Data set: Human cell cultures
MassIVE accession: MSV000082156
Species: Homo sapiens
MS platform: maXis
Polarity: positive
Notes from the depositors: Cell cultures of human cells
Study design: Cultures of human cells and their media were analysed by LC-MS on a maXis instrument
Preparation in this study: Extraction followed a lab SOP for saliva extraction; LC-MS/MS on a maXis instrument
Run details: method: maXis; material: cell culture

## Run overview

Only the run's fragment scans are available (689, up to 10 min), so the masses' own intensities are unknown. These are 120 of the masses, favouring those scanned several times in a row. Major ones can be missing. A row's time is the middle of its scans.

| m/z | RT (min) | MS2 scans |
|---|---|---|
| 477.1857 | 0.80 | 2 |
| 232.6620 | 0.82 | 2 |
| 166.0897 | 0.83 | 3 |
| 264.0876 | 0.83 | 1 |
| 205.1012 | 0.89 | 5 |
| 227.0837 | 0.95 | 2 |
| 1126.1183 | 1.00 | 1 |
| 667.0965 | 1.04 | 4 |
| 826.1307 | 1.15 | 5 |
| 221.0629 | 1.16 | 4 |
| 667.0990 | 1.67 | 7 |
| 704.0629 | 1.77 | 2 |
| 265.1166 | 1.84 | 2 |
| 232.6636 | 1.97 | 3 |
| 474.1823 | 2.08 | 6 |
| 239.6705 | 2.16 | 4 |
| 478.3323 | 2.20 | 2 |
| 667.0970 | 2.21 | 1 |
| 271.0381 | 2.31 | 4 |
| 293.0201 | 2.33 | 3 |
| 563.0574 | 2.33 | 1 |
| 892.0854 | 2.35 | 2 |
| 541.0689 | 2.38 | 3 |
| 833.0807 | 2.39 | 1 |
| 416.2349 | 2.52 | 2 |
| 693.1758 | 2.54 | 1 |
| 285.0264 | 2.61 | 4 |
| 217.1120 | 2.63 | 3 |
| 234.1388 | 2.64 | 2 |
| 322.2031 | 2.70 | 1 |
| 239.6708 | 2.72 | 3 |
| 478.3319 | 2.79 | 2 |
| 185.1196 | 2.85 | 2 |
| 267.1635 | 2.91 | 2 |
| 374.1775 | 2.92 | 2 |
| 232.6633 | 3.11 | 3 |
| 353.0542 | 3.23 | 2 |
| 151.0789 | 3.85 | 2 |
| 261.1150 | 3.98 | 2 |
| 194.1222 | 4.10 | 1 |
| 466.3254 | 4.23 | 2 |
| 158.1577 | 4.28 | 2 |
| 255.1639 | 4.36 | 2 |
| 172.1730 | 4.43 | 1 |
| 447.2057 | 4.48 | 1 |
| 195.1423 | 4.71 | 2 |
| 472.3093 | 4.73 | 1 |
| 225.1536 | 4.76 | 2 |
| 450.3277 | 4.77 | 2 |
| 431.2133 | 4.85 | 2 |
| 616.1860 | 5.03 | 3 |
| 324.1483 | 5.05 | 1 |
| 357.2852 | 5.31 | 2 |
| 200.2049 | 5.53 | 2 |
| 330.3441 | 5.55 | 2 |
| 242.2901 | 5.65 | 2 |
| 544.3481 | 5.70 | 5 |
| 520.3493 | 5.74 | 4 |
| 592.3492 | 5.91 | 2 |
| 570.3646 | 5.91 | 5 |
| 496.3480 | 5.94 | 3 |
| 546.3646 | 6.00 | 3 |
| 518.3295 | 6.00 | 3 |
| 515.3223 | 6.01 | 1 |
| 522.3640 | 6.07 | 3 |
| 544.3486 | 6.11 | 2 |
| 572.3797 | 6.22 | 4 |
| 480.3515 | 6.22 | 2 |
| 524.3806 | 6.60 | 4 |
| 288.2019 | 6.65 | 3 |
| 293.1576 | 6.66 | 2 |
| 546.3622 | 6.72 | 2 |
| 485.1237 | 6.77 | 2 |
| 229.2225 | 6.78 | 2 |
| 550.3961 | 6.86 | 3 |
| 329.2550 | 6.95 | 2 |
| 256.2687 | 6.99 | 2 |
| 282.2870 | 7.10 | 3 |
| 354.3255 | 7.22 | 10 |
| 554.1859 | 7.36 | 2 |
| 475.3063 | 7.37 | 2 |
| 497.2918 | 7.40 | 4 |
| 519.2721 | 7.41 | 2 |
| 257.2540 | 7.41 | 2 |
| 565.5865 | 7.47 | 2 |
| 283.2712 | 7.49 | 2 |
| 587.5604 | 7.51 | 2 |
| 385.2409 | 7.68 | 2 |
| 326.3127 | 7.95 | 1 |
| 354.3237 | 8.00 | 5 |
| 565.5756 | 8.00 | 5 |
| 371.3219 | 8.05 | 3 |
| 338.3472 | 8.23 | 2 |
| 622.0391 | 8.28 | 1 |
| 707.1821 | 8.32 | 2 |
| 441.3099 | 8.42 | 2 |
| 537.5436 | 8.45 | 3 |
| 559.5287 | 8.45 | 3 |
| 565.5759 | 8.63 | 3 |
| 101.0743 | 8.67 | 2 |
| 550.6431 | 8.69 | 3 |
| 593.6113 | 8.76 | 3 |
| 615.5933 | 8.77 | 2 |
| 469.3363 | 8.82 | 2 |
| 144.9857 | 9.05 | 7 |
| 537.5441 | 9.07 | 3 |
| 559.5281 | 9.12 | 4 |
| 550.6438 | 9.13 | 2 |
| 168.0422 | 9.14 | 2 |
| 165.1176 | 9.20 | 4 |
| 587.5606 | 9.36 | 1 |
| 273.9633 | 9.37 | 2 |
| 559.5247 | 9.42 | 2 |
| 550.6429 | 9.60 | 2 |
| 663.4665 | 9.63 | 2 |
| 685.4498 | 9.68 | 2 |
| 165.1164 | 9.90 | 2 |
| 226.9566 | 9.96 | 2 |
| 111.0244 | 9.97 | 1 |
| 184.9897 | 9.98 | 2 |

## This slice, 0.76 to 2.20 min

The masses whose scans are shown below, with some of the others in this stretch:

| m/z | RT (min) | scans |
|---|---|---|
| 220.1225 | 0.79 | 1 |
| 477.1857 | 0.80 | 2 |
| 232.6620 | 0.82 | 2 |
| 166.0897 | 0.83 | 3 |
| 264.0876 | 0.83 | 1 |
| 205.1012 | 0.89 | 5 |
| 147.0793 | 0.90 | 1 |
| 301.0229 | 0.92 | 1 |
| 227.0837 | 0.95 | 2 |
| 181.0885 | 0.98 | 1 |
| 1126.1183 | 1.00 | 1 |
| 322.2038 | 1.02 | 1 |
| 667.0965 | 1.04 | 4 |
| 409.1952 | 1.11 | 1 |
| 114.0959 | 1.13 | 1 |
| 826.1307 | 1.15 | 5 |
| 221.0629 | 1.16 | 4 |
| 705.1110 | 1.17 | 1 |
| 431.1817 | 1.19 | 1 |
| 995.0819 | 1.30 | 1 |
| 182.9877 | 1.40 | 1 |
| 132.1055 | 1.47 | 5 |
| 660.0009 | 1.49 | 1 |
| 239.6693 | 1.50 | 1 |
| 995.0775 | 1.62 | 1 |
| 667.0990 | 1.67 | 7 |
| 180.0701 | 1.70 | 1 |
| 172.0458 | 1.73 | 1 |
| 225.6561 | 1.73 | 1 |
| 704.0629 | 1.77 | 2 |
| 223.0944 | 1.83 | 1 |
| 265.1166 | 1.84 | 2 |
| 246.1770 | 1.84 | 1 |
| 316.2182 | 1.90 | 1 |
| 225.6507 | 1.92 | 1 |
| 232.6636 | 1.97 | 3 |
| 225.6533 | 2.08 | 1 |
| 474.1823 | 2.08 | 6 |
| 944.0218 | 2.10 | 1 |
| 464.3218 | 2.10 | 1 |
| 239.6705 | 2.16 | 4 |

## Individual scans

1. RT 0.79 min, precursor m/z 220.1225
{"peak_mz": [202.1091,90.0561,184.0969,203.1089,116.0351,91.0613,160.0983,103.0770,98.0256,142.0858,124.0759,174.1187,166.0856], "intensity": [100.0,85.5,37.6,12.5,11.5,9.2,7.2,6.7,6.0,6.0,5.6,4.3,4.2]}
[M+H]+ of C9H17NO5; a weak lead is pantothenic acid, CC(C)(CO)C(O)C(=O)NCCC(=O)O or something close to it. (p = 0.56).
Ranked candidates for C9H17NO5 [M+H]+: 0.27 pantothenic acid, CC(C)(CO)C(O)C(=O)NCCC(=O)O; 0.73 none of these
Assigned peaks: 202.1091 = C9H16NO4+ (loss of H2O); 184.0969 = C9H14NO3+ (loss of 2 H2O); 166.0856 = C9H12NO2+ (loss of 3 H2O); 160.0983 = C7H14NO3+ (loss of C2H4O2); 142.0858 = C7H12NO2+ (loss of C2H6O3); 124.0759 = C7H10NO+; 116.0351 = C4H6NO3+; 103.0770 = C5H11O2+; 98.0256 = C4H4NO2+; 90.0561 = C3H8NO2+

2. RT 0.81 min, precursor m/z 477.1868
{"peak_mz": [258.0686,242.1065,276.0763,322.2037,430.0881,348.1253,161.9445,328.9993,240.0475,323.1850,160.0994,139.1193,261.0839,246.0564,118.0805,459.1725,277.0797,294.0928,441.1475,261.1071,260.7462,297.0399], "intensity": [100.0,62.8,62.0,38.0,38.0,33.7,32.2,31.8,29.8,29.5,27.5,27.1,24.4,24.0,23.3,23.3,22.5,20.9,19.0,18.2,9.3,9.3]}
Losses from the precursor: H2O to 459.1725. Candidate ion formulas, none certain: C27H29N2O4S+, score 0.08. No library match.

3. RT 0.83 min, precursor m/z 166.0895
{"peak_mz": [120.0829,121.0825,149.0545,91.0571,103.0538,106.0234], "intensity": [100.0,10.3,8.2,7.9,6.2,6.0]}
Losses from the precursor: CH2O2 to 120.0829. Candidate ion formulas, none certain: C6H16NO2S+, score 0.37. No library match.

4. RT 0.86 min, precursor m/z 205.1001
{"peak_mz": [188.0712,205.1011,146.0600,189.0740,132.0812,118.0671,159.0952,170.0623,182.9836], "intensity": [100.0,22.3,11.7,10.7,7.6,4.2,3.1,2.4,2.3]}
[M+H]+ of C11H12N2O2, probably Tryptophan, NC(Cc1c[nH]c2ccccc12)C(=O)O. (p = 0.83). Class: Indoles and derivatives.
Ranked candidates for C11H12N2O2 [M+H]+: 0.83 Tryptophan, NC(Cc1c[nH]c2ccccc12)C(=O)O; 0.17 none of these
Assigned peaks: 188.0712 = C11H10NO2+ (loss of NH3); 146.0600 = C9H8NO+ (loss of C2H5NO); 132.0812 = C9H10N+ (piece *Cc1c[nH]c2ccccc12); 118.0671 = C8H8N+ (piece *c1c[nH]c2ccccc12)

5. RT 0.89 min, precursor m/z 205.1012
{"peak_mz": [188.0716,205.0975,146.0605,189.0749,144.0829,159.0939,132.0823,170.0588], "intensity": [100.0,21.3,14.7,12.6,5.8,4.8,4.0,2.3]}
[M+H]+ of C11H12N2O2, probably Tryptophan, NC(Cc1c[nH]c2ccccc12)C(=O)O. (p = 0.84). Class: Indoles and derivatives.
Ranked candidates for C11H12N2O2 [M+H]+: 0.84 Tryptophan, NC(Cc1c[nH]c2ccccc12)C(=O)O; 0.16 none of these
Assigned peaks: 205.0975 = C11H13N2O2+ (precursor); 188.0716 = C11H10NO2+ (loss of NH3); 159.0939 = C10H11N2+ tryptophan immonium; 146.0605 = C9H8NO+ (loss of C2H5NO); 144.0829 = C10H10N+ (loss of CH3NO2); 132.0823 = C9H10N+ (piece *Cc1c[nH]c2ccccc12)

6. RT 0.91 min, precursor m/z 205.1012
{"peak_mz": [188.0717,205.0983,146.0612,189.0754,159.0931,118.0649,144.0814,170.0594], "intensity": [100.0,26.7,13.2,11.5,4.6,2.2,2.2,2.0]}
[M+H]+ of C11H12N2O2, probably Tryptophan, NC(Cc1c[nH]c2ccccc12)C(=O)O. (p = 0.83). Class: Indoles and derivatives.
Ranked candidates for C11H12N2O2 [M+H]+: 0.83 Tryptophan, NC(Cc1c[nH]c2ccccc12)C(=O)O; 0.17 none of these
Assigned peaks: 205.0983 = C11H13N2O2+ (precursor); 188.0717 = C11H10NO2+ (loss of NH3); 159.0931 = C10H11N2+ tryptophan immonium; 146.0612 = C9H8NO+ (loss of C2H5NO)

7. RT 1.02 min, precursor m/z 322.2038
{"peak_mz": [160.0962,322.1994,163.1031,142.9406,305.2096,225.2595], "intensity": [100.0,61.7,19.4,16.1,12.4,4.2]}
Ion formula probably C18H28NO4+. (p = 0.54).
Assigned peaks: 322.1994 = C18H28NO4+ (precursor); 160.0962 = C7H14NO3+

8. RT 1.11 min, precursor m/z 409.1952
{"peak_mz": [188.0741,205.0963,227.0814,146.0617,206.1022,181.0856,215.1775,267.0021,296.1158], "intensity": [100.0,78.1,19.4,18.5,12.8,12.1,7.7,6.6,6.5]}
The ion is C22H25N4O4+. (p = 0.99). Class: Indoles and derivatives.
Assigned peaks: 227.0814 = C13H11N2O2+; 181.0856 = C10H13O3+; 146.0617 = C9H8NO+

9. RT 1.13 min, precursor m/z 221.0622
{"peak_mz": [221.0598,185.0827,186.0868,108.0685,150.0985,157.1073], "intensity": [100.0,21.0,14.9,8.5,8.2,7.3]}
The ion is C10H10ClN4+. This scan alone may not settle the call.

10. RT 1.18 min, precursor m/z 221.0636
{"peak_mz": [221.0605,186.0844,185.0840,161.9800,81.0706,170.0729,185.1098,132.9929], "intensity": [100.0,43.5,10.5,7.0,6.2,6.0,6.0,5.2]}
Likely calcium adduct ion: CaC9H13N2O2+. This scan alone may not settle the call. (p = 0.70)

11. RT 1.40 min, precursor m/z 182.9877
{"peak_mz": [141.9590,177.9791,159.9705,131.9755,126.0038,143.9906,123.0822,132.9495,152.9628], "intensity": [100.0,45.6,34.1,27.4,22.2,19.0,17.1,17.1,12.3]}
Reads as inorganic or metal-containing ion. This scan alone may not settle the call. (p = 0.75)

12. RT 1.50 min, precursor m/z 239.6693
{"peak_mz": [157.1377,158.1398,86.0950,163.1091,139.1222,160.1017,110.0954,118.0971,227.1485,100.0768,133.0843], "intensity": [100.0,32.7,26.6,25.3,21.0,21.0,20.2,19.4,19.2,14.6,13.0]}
Formula: undetermined. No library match.

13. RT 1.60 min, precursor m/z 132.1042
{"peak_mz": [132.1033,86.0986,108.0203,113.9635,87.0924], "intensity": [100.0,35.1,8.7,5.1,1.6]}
The ion is C6H14NO2+. This scan alone may not settle the call.

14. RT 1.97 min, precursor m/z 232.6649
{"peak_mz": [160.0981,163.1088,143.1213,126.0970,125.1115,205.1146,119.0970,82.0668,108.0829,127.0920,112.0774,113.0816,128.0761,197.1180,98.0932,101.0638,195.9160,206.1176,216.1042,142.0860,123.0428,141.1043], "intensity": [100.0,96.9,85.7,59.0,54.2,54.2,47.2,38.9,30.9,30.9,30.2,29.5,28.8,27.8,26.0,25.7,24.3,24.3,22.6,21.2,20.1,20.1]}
Formula: undetermined. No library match.

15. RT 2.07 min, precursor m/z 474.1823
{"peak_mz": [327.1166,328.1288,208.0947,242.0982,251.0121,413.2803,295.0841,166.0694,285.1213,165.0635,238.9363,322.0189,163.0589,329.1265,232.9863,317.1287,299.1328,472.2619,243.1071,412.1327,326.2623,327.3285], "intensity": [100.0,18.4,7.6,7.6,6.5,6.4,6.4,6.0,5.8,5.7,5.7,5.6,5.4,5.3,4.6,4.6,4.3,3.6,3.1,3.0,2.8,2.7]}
Tentatively Folinic acid, Nc1nc(=O)c2c([nH]1)NCC(CNc1ccc(C(=O)NC(CCC(=O)O)C(=O)O)cc1)N2C=O (C20H23N7O7, [M+H]+). This scan alone may not settle the call. (p = 0.61).
Ranked candidates for C20H23N7O7 [M+H]+: 0.61 Folinic acid, Nc1nc(=O)c2c([nH]1)NCC(CNc1ccc(C(=O)NC(CCC(=O)O)C(=O)O)cc1)N2C=O; 0.05 10-Formyltetrahydrofolate, Nc1nc2c(c(=O)[nH]1)NC(CN(C=O)c1ccc(C(=O)NC(CCC(=O)O)C(=O)O)cc1)CN2; 0.04 CN1C(=O)c2nc(N)nc(=O)n2CC1CNc1ccc(C(=O)NC(CCC(=O)O)C(=O)O)cc1; 0.04 Nc1nc(O)c2c(n1)NC(CNc1ccc(C(=O)NC(CCC(=O)O)C(=O)O)cc1)CN2C=O; 0.26 none of these
Assigned peaks: 329.1265 = C16H17N4O4+; 327.1166 = C14H19N2O7+; 285.1213 = C11H17N4O5+

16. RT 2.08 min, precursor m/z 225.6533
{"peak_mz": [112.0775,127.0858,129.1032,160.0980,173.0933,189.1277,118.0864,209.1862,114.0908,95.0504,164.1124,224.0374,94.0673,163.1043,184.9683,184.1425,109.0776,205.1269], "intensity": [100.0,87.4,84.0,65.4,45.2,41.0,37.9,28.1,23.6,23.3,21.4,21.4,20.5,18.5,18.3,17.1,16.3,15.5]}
Formula: undetermined. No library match.

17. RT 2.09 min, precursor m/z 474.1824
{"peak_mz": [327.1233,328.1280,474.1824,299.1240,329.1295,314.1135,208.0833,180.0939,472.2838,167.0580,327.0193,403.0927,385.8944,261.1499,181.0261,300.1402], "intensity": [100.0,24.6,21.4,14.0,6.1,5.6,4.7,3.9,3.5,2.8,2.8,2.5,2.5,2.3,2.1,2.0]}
Tentatively Folinic acid, Nc1nc(=O)c2c([nH]1)NCC(CNc1ccc(C(=O)NC(CCC(=O)O)C(=O)O)cc1)N2C=O (C20H23N7O7, [M+H]+). (p = 0.54). Class: Carboxylic acids and derivatives.
Ranked candidates for C20H23N7O7 [M+H]+: 0.54 Folinic acid, Nc1nc(=O)c2c([nH]1)NCC(CNc1ccc(C(=O)NC(CCC(=O)O)C(=O)O)cc1)N2C=O; 0.13 CN1C(=O)c2nc(N)nc(=O)n2CC1CNc1ccc(C(=O)NC(CCC(=O)O)C(=O)O)cc1; 0.07 Nc1nc(O)c2c(n1)NC(CNc1ccc(C(=O)NC(CCC(=O)O)C(=O)O)cc1)CN2C=O; 0.04 Nc1nc2c(c(=O)n1C=O)NC(CNc1ccc(C(=O)NC(CCC(=O)O)C(=O)O)cc1)CN2; 0.04 10-Formyltetrahydrofolate, Nc1nc2c(c(=O)[nH]1)NC(CN(C=O)c1ccc(C(=O)NC(CCC(=O)O)C(=O)O)cc1)CN2; 0.18 none of these

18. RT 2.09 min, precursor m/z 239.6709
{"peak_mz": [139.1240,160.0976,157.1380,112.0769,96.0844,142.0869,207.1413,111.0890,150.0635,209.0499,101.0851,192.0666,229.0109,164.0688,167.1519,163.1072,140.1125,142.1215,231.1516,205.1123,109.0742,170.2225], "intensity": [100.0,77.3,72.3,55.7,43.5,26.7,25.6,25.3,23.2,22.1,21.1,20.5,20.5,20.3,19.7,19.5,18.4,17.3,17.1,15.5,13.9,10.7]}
Formula: undetermined. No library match.

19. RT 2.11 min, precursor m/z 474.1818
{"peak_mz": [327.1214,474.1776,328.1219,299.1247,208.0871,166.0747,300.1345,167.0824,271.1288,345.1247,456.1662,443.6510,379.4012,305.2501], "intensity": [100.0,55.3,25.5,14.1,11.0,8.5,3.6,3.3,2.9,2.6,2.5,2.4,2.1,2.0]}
Tentatively Folinic acid, Nc1nc(=O)c2c([nH]1)NCC(CNc1ccc(C(=O)NC(CCC(=O)O)C(=O)O)cc1)N2C=O (C20H23N7O7, [M+H]+). (p = 0.54). Class: Carboxylic acids and derivatives.
Ranked candidates for C20H23N7O7 [M+H]+: 0.54 Folinic acid, Nc1nc(=O)c2c([nH]1)NCC(CNc1ccc(C(=O)NC(CCC(=O)O)C(=O)O)cc1)N2C=O; 0.13 CN1C(=O)c2nc(N)nc(=O)n2CC1CNc1ccc(C(=O)NC(CCC(=O)O)C(=O)O)cc1; 0.07 Nc1nc(O)c2c(n1)NC(CNc1ccc(C(=O)NC(CCC(=O)O)C(=O)O)cc1)CN2C=O; 0.04 Nc1nc2c(c(=O)n1C=O)NC(CNc1ccc(C(=O)NC(CCC(=O)O)C(=O)O)cc1)CN2; 0.04 10-Formyltetrahydrofolate, Nc1nc2c(c(=O)[nH]1)NC(CN(C=O)c1ccc(C(=O)NC(CCC(=O)O)C(=O)O)cc1)CN2; 0.18 none of these
Assigned peaks: 474.1776 = C20H24N7O7+ (precursor); 208.0871 = C13H10N3+

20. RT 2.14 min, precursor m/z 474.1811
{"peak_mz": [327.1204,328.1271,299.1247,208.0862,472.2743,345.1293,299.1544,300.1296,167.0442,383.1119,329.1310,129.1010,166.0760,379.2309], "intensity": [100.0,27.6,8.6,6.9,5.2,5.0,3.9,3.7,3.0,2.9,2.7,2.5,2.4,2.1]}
Tentatively Folinic acid, Nc1nc(=O)c2c([nH]1)NCC(CNc1ccc(C(=O)NC(CCC(=O)O)C(=O)O)cc1)N2C=O (C20H23N7O7, [M+H]+). (p = 0.54). Class: Carboxylic acids and derivatives.
Ranked candidates for C20H23N7O7 [M+H]+: 0.54 Folinic acid, Nc1nc(=O)c2c([nH]1)NCC(CNc1ccc(C(=O)NC(CCC(=O)O)C(=O)O)cc1)N2C=O; 0.13 CN1C(=O)c2nc(N)nc(=O)n2CC1CNc1ccc(C(=O)NC(CCC(=O)O)C(=O)O)cc1; 0.07 Nc1nc(O)c2c(n1)NC(CNc1ccc(C(=O)NC(CCC(=O)O)C(=O)O)cc1)CN2C=O; 0.04 Nc1nc2c(c(=O)n1C=O)NC(CNc1ccc(C(=O)NC(CCC(=O)O)C(=O)O)cc1)CN2; 0.04 10-Formyltetrahydrofolate, Nc1nc2c(c(=O)[nH]1)NC(CN(C=O)c1ccc(C(=O)NC(CCC(=O)O)C(=O)O)cc1)CN2; 0.18 none of these
Assigned peaks: 208.0862 = C13H10N3+

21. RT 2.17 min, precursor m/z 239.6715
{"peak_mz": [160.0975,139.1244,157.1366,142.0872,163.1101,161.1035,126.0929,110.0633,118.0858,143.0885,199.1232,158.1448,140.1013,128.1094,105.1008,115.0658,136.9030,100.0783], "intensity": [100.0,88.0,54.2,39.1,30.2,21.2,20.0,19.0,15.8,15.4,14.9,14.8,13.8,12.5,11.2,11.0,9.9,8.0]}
Formula: undetermined. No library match.

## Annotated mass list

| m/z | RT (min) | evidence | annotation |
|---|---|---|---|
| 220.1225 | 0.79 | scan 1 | tentatively pantothenic acid or an isomer, C9H17NO5 [M+H]+ |
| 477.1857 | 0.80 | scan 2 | unassigned |
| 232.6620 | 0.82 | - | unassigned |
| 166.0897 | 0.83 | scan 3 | unassigned |
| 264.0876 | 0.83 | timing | probably [M+2Na-H]+ of the molecule that gives 220.1225 (tentatively pantothenic acid or an isomer) |
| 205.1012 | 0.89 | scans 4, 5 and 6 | likely Tryptophan, C11H12N2O2 [M+H]+ |
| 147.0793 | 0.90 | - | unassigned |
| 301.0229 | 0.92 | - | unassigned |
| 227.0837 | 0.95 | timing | probably [M+Na]+ of the molecule that gives 205.1012 (likely Tryptophan) |
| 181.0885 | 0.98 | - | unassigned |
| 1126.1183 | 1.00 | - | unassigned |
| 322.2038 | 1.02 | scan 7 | tentatively C18H28NO4+ |
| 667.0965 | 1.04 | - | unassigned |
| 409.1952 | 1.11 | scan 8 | C22H25N4O4+ |
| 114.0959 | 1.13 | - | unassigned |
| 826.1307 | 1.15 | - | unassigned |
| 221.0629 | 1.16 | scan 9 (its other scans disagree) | probably C10H10ClN4+ |
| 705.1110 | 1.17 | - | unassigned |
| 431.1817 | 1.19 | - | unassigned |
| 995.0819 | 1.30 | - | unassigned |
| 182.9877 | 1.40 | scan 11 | probably an inorganic or metal-containing ion |
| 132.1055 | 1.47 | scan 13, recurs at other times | probably C6H14NO2+ (perhaps background, or a peak's tail) |
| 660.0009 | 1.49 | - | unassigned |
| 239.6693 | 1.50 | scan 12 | unassigned |
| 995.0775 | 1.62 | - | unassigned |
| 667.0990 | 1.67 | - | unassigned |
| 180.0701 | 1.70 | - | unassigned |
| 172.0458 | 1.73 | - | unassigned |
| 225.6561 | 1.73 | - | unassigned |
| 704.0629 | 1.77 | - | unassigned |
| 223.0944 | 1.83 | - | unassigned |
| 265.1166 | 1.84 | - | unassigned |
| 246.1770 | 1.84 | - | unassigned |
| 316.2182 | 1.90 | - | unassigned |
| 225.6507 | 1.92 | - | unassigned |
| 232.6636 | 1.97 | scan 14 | unassigned |
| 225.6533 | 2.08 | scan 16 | unassigned |
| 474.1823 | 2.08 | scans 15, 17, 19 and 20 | tentatively Folinic acid, C20H23N7O7 [M+H]+ |
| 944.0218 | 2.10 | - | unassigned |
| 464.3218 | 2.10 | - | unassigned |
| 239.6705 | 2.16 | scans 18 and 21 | unassigned |

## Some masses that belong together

- At 0.79 min, 2 masses probably come from one molecule, tentatively pantothenic acid or an isomer (C9H17NO5): 220.1225 [M+H]+ and 264.0876 [M+2Na-H]+.
- At 0.89 min, 2 masses probably come from one molecule, likely Tryptophan (C11H12N2O2): 205.1012 [M+H]+ and 227.0837 [M+Na]+.